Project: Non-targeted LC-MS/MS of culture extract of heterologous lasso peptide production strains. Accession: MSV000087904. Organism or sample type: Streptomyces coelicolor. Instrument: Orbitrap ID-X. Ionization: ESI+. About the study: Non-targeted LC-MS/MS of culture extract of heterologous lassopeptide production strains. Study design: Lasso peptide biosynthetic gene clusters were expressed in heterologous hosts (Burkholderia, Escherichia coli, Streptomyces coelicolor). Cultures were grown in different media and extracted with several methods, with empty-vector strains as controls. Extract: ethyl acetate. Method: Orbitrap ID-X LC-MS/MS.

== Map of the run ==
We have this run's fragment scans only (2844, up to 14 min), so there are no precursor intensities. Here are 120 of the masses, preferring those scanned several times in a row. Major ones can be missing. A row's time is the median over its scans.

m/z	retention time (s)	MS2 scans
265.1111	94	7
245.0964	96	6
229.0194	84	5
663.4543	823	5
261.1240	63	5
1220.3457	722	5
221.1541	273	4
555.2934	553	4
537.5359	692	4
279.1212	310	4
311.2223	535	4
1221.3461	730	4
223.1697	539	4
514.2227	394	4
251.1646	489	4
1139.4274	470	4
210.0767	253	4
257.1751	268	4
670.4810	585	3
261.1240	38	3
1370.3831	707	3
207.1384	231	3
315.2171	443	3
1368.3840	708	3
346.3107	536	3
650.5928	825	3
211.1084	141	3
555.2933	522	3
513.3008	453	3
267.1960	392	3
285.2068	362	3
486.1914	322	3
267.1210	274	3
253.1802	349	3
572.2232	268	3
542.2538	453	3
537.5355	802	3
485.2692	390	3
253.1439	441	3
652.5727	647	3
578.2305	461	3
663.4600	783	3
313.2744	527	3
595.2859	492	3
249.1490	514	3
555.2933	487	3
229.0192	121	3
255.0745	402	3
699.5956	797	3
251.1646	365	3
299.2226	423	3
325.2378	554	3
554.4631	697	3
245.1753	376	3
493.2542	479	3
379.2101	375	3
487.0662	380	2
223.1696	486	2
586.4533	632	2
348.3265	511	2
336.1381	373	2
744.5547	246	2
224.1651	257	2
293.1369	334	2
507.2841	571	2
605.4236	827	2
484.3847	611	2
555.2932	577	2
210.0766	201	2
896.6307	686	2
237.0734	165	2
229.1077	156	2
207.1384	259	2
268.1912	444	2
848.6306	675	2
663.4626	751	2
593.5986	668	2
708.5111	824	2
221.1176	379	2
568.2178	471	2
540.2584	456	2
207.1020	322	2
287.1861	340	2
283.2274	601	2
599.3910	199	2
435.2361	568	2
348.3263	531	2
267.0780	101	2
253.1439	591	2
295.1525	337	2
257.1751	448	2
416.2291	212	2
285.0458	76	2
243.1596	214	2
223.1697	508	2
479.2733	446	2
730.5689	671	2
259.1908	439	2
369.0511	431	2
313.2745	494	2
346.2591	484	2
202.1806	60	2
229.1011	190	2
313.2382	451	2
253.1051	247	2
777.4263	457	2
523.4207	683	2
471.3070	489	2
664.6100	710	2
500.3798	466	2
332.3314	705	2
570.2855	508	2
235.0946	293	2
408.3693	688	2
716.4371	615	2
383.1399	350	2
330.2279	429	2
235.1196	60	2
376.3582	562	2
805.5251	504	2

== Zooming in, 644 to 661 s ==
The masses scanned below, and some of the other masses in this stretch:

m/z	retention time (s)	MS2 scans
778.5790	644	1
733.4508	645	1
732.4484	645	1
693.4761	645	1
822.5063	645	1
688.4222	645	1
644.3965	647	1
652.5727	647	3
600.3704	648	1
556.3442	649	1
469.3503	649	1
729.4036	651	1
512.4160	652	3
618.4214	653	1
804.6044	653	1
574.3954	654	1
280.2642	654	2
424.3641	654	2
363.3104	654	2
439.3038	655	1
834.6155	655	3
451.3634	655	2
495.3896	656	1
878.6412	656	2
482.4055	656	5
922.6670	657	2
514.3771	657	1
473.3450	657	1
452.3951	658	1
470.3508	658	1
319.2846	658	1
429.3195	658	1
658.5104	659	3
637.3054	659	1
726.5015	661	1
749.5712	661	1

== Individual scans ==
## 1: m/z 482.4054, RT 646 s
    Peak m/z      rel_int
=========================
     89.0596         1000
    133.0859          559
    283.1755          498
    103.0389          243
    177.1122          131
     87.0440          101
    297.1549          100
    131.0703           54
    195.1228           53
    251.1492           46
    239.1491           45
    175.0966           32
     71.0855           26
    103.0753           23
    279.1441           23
Ion C25H56NO7+, likely [M+NH4]+ of C25H52O7; structure open. (p = 0.86). Class: Organooxygen compounds.
Chance of each structure for C25H52O7 [M+NH4]+: CCCCCCCCCCCCCOCCOCCOCCOCCOCCOCCO, p=0.27; CCCCCCCCCCCC(C)OCCOCCOCCOCCOCCOCCO (in silico), p=0.08; other, p=0.65
Peak assignments: 87.0440 = C4H7O2+; 103.0389 = C4H7O3+; 131.0703 = C6H11O3+; 195.1228 = C8H19O5+; 239.1491 = C10H23O6+; 251.1492 = C11H23O6+; 283.1755 = C12H27O7+

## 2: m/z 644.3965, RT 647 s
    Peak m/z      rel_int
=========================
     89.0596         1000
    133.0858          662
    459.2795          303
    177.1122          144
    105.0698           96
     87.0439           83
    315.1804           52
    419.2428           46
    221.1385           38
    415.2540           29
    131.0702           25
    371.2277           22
By mass alone: 133.0858 C6H13O3+, 105.0698 C8H9+, 89.0596 C4H9O2+, 87.0439 C4H7O2+. Formula: undetermined. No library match.

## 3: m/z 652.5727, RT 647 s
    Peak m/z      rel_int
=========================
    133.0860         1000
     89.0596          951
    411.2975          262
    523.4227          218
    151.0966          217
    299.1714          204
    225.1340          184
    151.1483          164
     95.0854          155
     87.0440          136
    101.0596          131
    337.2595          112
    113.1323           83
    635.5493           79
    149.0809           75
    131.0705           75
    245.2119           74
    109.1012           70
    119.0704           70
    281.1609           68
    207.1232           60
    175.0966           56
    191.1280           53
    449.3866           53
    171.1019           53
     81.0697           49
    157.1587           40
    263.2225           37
Ion formula probably C39H75N2O5+. The selected precursor is its M+1 isotope peak. (p = 0.50)

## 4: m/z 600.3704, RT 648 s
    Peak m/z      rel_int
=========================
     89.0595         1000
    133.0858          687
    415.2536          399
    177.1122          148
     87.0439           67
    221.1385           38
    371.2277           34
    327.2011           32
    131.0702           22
By mass alone: 133.0858 C6H13O3+, 89.0595 C4H9O2+, 87.0439 C4H7O2+. Formula: undetermined. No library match.

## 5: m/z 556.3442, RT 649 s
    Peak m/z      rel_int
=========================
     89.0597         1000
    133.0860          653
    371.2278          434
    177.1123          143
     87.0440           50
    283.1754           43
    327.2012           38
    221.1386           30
By mass alone: 133.0860 C6H13O3+, 89.0597 C4H9O2+. Formula: undetermined. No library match.

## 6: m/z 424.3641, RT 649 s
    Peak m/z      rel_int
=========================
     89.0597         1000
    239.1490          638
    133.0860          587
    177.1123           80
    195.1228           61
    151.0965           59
[M+NH4]+ of C22H46O6; probably Laureth-5, CCCCCCCCCCCCOCCOCCOCCOCCOCCO or a near isomer. (p = 0.78). Class: Organooxygen compounds.
Chance of each structure for C22H46O6 [M+NH4]+: Laureth-5, CCCCCCCCCCCCOCCOCCOCCOCCOCCO, p=0.27; CCCCCCCCCCC(C)OCCOCCOCCOCCOCCO, p=0.17; CCCCCCCCCC(CC)OCCOCCOCCOCCOCCO, p=0.09; CCCCCCCC(CCCC)OCCOCCOCCOCCOCCO, p=0.04; other, p=0.43
Peak assignments: 151.0965 = C6H15O4+; 195.1228 = C8H19O5+; 239.1490 = C10H23O6+

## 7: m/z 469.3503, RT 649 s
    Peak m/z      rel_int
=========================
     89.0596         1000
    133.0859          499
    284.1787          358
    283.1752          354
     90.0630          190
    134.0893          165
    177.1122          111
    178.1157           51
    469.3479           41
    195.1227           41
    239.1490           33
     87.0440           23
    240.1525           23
Ion formula probably C25H50NaO6+. (p = 0.53).
Peak assignments: 195.1227 = C8H19O5+; 469.3479 = C25H50NaO6+ precursor

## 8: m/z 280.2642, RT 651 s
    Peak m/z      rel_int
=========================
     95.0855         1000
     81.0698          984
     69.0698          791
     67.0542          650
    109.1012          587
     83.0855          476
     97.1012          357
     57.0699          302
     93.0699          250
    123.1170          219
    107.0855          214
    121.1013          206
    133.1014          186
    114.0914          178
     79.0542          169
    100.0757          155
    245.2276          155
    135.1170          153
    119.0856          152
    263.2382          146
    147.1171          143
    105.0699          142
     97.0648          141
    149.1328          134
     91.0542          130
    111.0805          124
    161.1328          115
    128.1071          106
Ion formula C18H34NO+; adduct and structure open. (p = 1.00). Class: Fatty Acyls.
Peak assignments: 57.0699 = C4H9+; 67.0542 = C5H7+; 69.0698 = C5H9+; 79.0542 = C6H7+; 81.0698 = C6H9+; 83.0855 = C6H11+; 91.0542 = C7H7+; 93.0699 = C7H9+; 95.0855 = C7H11+; 97.0648 = C6H9O+; 97.1012 = C7H13+; 100.0757 = C5H10NO+; 105.0699 = C8H9+; 107.0855 = C8H11+; 109.1012 = C8H13+; 111.0805 = C7H11O+; 114.0914 = C6H12NO+; 119.0856 = C9H11+; 121.1013 = C9H13+; 123.1170 = C9H15+; 128.1071 = C7H14NO+; 133.1014 = C10H13+; 135.1170 = C10H15+; 147.1171 = C11H15+; 149.1328 = C11H17+

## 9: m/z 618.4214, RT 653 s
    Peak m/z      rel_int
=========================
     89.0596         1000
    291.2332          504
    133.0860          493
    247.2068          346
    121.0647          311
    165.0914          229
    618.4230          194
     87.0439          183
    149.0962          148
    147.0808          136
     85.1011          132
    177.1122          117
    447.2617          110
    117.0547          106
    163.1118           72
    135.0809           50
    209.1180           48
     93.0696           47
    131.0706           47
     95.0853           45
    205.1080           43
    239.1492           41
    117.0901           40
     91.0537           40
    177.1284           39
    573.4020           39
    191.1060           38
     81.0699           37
Ion C32H60NO10+, likely [M+NH4]+ of C32H56O10; structure open. (p = 0.97).
Peak assignments: 85.1011 = C6H13+; 87.0439 = C4H7O2+; 89.0596 = C4H9O2+; 93.0696 = C7H9+; 95.0853 = C7H11+; 117.0547 = C5H9O3+; 117.0901 = C6H13O2+; 121.0647 = C8H9O+; 131.0706 = C6H11O3+; 133.0860 = C6H13O3+; 135.0809 = C9H11O+; 147.0808 = C10H11O+; 149.0962 = C10H13O+; 163.1118 = C11H15O+; 165.0914 = C10H13O2+; 177.1122 = C8H17O4+; 209.1180 = C12H17O3+; 239.1492 = C10H23O6+; 618.4230 = C32H60NO10+ precursor

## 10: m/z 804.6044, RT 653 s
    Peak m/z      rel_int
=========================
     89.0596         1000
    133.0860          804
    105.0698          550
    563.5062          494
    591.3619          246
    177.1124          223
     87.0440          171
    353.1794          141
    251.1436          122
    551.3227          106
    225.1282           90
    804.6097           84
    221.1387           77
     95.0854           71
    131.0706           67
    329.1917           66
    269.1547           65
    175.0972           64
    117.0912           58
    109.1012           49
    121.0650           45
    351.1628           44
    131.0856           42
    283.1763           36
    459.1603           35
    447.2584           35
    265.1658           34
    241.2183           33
By mass alone: 133.0860 C6H13O3+, 131.0706 C6H11O3+, 117.0912 C6H13O2+, 105.0698 C8H9+, 95.0854 C7H11+, 89.0596 C4H9O2+, 87.0440 C4H7O2+. Formula: undetermined. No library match.

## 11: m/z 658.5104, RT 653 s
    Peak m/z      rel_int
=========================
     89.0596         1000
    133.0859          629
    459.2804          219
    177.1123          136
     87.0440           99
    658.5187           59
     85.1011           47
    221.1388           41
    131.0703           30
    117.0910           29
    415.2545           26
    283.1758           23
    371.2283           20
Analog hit: Polidocanol | CCCCCCCCCCCCOCCOCCOCCOCCOCCOCCOCCOCCOCCO | [M+NH4]+ | delta +58.0419 | +C3H6O. Likely C33H68O11, observed as [M+NH4]+. The link is tentative.
Peak assignments: 85.1011 = C6H13+; 87.0440 = C4H7O2+; 89.0596 = C4H9O2+; 117.0910 = C6H13O2+; 131.0703 = C6H11O3+; 133.0859 = C6H13O3+; 177.1123 = C8H17O4+; 221.1388 = C10H21O5+; 283.1758 = C12H27O7+; 371.2283 = C16H35O9+; 415.2545 = C18H39O10+

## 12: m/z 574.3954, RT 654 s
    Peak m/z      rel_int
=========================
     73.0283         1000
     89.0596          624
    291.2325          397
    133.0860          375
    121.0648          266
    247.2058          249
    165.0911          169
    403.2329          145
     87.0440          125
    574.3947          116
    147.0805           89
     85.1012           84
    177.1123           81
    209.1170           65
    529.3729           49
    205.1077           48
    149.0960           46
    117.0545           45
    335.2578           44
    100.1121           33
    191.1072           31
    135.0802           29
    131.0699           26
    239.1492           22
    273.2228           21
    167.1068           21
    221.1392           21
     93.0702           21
[M+NH4]+ of C30H52O9; a weak lead is CCCCCCCCCc1ccc(OCCOCCOCCOCCOCCOCCOCCC(=O)O)cc1 or something close to it. (p = 0.52).
Chance of each structure for C30H52O9 [M+NH4]+: CCCCCCCCCc1ccc(OCCOCCOCCOCCOCCOCCOCCC(=O)O)cc1, p=0.21; CCCCCCCCCc1ccc(OCCOCCOCCOCCOCCOCCOCCOC=O)cc1 (in silico), p=0.05; other, p=0.74
Peak assignments: 73.0283 = C3H5O2+; 85.1012 = C6H13+; 87.0440 = C4H7O2+; 89.0596 = C4H9O2+; 117.0545 = C5H9O3+; 121.0648 = C8H9O+; 133.0860 = C6H13O3+; 147.0805 = C10H11O+; 149.0960 = C10H13O+; 165.0911 = C10H13O2+; 177.1123 = C8H17O4+; 205.1077 = C9H17O5+; 209.1170 = C12H17O3+; 247.2058 = C17H27O+; 291.2325 = C19H31O2+; 335.2578 = C21H35O3+; 403.2329 = C20H35O8+; 529.3729 = C29H53O8+ (CH3NO lost); 574.3947 = C30H56NO9+ precursor

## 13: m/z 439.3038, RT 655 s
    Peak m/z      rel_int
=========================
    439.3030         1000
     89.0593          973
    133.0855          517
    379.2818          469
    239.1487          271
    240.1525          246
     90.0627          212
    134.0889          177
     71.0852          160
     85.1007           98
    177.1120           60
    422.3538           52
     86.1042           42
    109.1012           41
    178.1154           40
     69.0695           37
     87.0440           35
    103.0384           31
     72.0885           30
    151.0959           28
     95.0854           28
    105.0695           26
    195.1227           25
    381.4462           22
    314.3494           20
Ion C23H44NaO6+, likely [M+Na]+ of C23H44O6; structure open. (p = 0.96).
Peak assignments: 71.0852 = C5H11+; 85.1007 = C6H13+; 109.1012 = C8H13+; 239.1487 = C10H23O6+; 379.2818 = C21H40NaO4+ (C2H4O2 lost); 439.3030 = C23H44NaO6+ precursor

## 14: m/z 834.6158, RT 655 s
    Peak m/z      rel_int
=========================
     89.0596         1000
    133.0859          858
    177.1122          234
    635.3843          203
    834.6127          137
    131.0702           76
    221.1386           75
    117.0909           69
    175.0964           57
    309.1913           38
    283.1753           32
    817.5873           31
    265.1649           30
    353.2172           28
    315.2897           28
Ion C41H88NO15+, likely [M+NH4]+ of C41H84O15; structure open. (p = 0.79). Class: Organooxygen compounds. This scan alone may not settle the call.
Chance of each structure for C41H84O15 [M+NH4]+: CCCCCCCCCCCCCOCCOCCOCCOCCOCCOCCOCCOCCOCCOCCOCCOCCOCCOCCO, p=0.27; CC(C)CCCCCCCCCCOCCOCCOCCOCCOCCOCCOCCOCCOCCOCCOCCOCCOCCOCCO, p=0.04; other, p=0.69
Peak assignments: 89.0596 = C4H9O2+; 117.0909 = C6H13O2+; 131.0702 = C6H11O3+; 133.0859 = C6H13O3+; 175.0964 = C8H15O4+; 177.1122 = C8H17O4+; 221.1386 = C10H21O5+; 635.3843 = C28H59O15+; 834.6127 = C41H88NO15+ precursor

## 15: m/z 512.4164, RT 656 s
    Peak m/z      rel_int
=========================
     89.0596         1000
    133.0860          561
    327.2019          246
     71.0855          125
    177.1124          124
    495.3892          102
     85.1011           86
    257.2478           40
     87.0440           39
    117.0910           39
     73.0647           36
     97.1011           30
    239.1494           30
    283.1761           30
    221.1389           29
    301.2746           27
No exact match. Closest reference: Polidocanol, CCCCCCCCCCCCOCCOCCOCCOCCOCCOCCOCCOCCOCCO ([M+NH4]+ 600.4681), shifted by -88.0524 (-C4H8O2). Likely C26H54O8, observed as [M+NH4]+. The link is tentative.
Peak assignments: 71.0855 = C5H11+; 73.0647 = C4H9O+; 85.1011 = C6H13+; 87.0440 = C4H7O2+; 89.0596 = C4H9O2+; 97.1011 = C7H13+; 117.0910 = C6H13O2+; 133.0860 = C6H13O3+; 177.1124 = C8H17O4+; 221.1389 = C10H21O5+; 239.1494 = C10H23O6+; 257.2478 = C16H33O2+; 327.2019 = C14H31O8+; 495.3892 = C26H55O8+ (NH3 lost)

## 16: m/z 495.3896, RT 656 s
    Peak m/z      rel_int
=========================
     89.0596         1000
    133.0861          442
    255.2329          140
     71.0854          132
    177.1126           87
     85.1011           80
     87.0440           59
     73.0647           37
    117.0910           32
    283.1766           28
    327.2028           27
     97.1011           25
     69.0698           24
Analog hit: Laureth-5 | CCCCCCCCCCCCOCCOCCOCCOCCOCCO | [M+H]+ | delta +88.0524 | +C4H8O2. Likely C26H54O8, observed as [M+H]+. The formula is firmer than the structure.
Peak assignments: 69.0698 = C5H9+; 71.0854 = C5H11+; 73.0647 = C4H9O+; 85.1011 = C6H13+; 87.0440 = C4H7O2+; 89.0596 = C4H9O2+; 97.1011 = C7H13+; 133.0861 = C6H13O3+; 177.1126 = C8H17O4+

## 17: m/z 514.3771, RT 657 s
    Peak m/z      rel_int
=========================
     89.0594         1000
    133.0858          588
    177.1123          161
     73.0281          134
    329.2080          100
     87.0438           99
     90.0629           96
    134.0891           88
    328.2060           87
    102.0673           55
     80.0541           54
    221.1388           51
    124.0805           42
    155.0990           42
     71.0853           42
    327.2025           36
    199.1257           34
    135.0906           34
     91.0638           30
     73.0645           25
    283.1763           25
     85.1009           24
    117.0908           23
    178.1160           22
By mass alone: 133.0858 C6H13O3+, 89.0594 C4H9O2+, 87.0438 C4H7O2+, 73.0281 C3H5O2+. Formula: undetermined. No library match.

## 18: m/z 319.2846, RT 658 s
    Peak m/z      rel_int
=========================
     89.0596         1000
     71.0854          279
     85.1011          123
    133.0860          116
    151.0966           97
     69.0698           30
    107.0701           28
Triethylene Glycol Monododecyl Ether, C18H38O4, [M+H]+, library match (level 2). SMILES CCCCCCCCCCCCOCCOCCOCCO Chain isomers are possible.
Peak assignments: 71.0854 = C5H11+; 85.1011 = C6H13+; 107.0701 = C4H11O3+; 151.0966 = C6H15O4+

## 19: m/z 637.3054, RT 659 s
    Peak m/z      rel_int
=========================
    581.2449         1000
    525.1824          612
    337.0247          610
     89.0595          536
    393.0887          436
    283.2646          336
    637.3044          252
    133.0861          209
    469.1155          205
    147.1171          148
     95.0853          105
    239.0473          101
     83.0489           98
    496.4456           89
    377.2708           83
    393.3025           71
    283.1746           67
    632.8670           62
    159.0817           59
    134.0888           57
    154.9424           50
Ion formula probably C33H51O8P2+.

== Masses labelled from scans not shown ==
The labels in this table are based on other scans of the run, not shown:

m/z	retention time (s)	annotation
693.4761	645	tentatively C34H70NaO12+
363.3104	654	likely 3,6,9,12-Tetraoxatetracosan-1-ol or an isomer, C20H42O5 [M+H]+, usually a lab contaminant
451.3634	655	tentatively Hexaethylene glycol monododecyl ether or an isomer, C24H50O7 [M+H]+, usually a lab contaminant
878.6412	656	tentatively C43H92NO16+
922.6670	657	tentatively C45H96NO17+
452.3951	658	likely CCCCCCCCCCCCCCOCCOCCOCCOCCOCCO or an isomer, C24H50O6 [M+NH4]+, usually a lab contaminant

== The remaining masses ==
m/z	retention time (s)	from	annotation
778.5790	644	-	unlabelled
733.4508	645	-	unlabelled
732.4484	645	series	likely a PEG-type polymer or detergent, one of a series with steps of C2H4O
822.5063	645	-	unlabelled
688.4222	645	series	likely a PEG-type polymer or detergent, one of a series with steps of C2H4O
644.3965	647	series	likely a PEG-type polymer or detergent, one of a series with steps of C2H4O
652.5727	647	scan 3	perhaps an isotope peak of C39H75N2O5+
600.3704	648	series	likely a PEG-type polymer or detergent, one of a series with steps of C2H4O
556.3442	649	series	likely a PEG-type polymer or detergent, one of a series with steps of C2H4O
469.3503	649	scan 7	tentatively C25H50NaO6+
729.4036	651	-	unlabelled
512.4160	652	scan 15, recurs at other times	probably C26H54O8 [M+NH4]+ (perhaps background, or a peak's tail)
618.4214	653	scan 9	probably C32H56O10 [M+NH4]+
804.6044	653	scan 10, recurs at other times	unlabelled (perhaps background, or a peak's tail)
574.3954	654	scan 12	tentatively CCCCCCCCCc1ccc(OCCOCCOCCOCCOCCOCCOCCC(=O)O)cc1 or an isomer, C30H52O9 [M+NH4]+, usually a lab contaminant
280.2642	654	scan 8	C18H34NO+
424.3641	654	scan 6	likely Laureth-5 or an isomer, C22H46O6 [M+NH4]+, usually a lab contaminant
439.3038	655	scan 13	probably C23H44O6 [M+Na]+
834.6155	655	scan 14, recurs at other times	probably C41H84O15 [M+NH4]+ (perhaps background, or a peak's tail)
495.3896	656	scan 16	probably C26H54O8 [M+H]+
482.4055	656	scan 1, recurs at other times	probably C25H52O7 [M+NH4]+ (perhaps background, or a peak's tail)
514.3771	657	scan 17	unlabelled
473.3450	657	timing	probably [M+Na]+ of the molecule that gives 451.3634 (tentatively Hexaethylene glycol monododecyl ether or an isomer), usually a lab contaminant
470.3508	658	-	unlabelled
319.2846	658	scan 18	putatively Triethylene Glycol Monododecyl Ether or an isomer, C18H38O4 [M+H]+, usually a lab contaminant
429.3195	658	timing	probably [M+Na]+ of the molecule that gives 424.3641 (likely Laureth-5 or an isomer), usually a lab contaminant
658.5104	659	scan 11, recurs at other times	probably C33H68O11 [M+NH4]+ (perhaps background, or a peak's tail)
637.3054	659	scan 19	tentatively C33H51O8P2+
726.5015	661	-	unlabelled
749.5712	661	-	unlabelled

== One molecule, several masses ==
- At 654 s, 2 masses probably come from one molecule, likely Laureth-5 or an isomer (C22H46O6), usually a lab contaminant: 424.3641 [M+NH4]+ and 429.3195 [M+Na]+.
- At 655 s, 2 masses probably come from one molecule, tentatively Hexaethylene glycol monododecyl ether or an isomer (C24H50O7), usually a lab contaminant: 451.3634 [M+H]+ and 473.3450 [M+Na]+.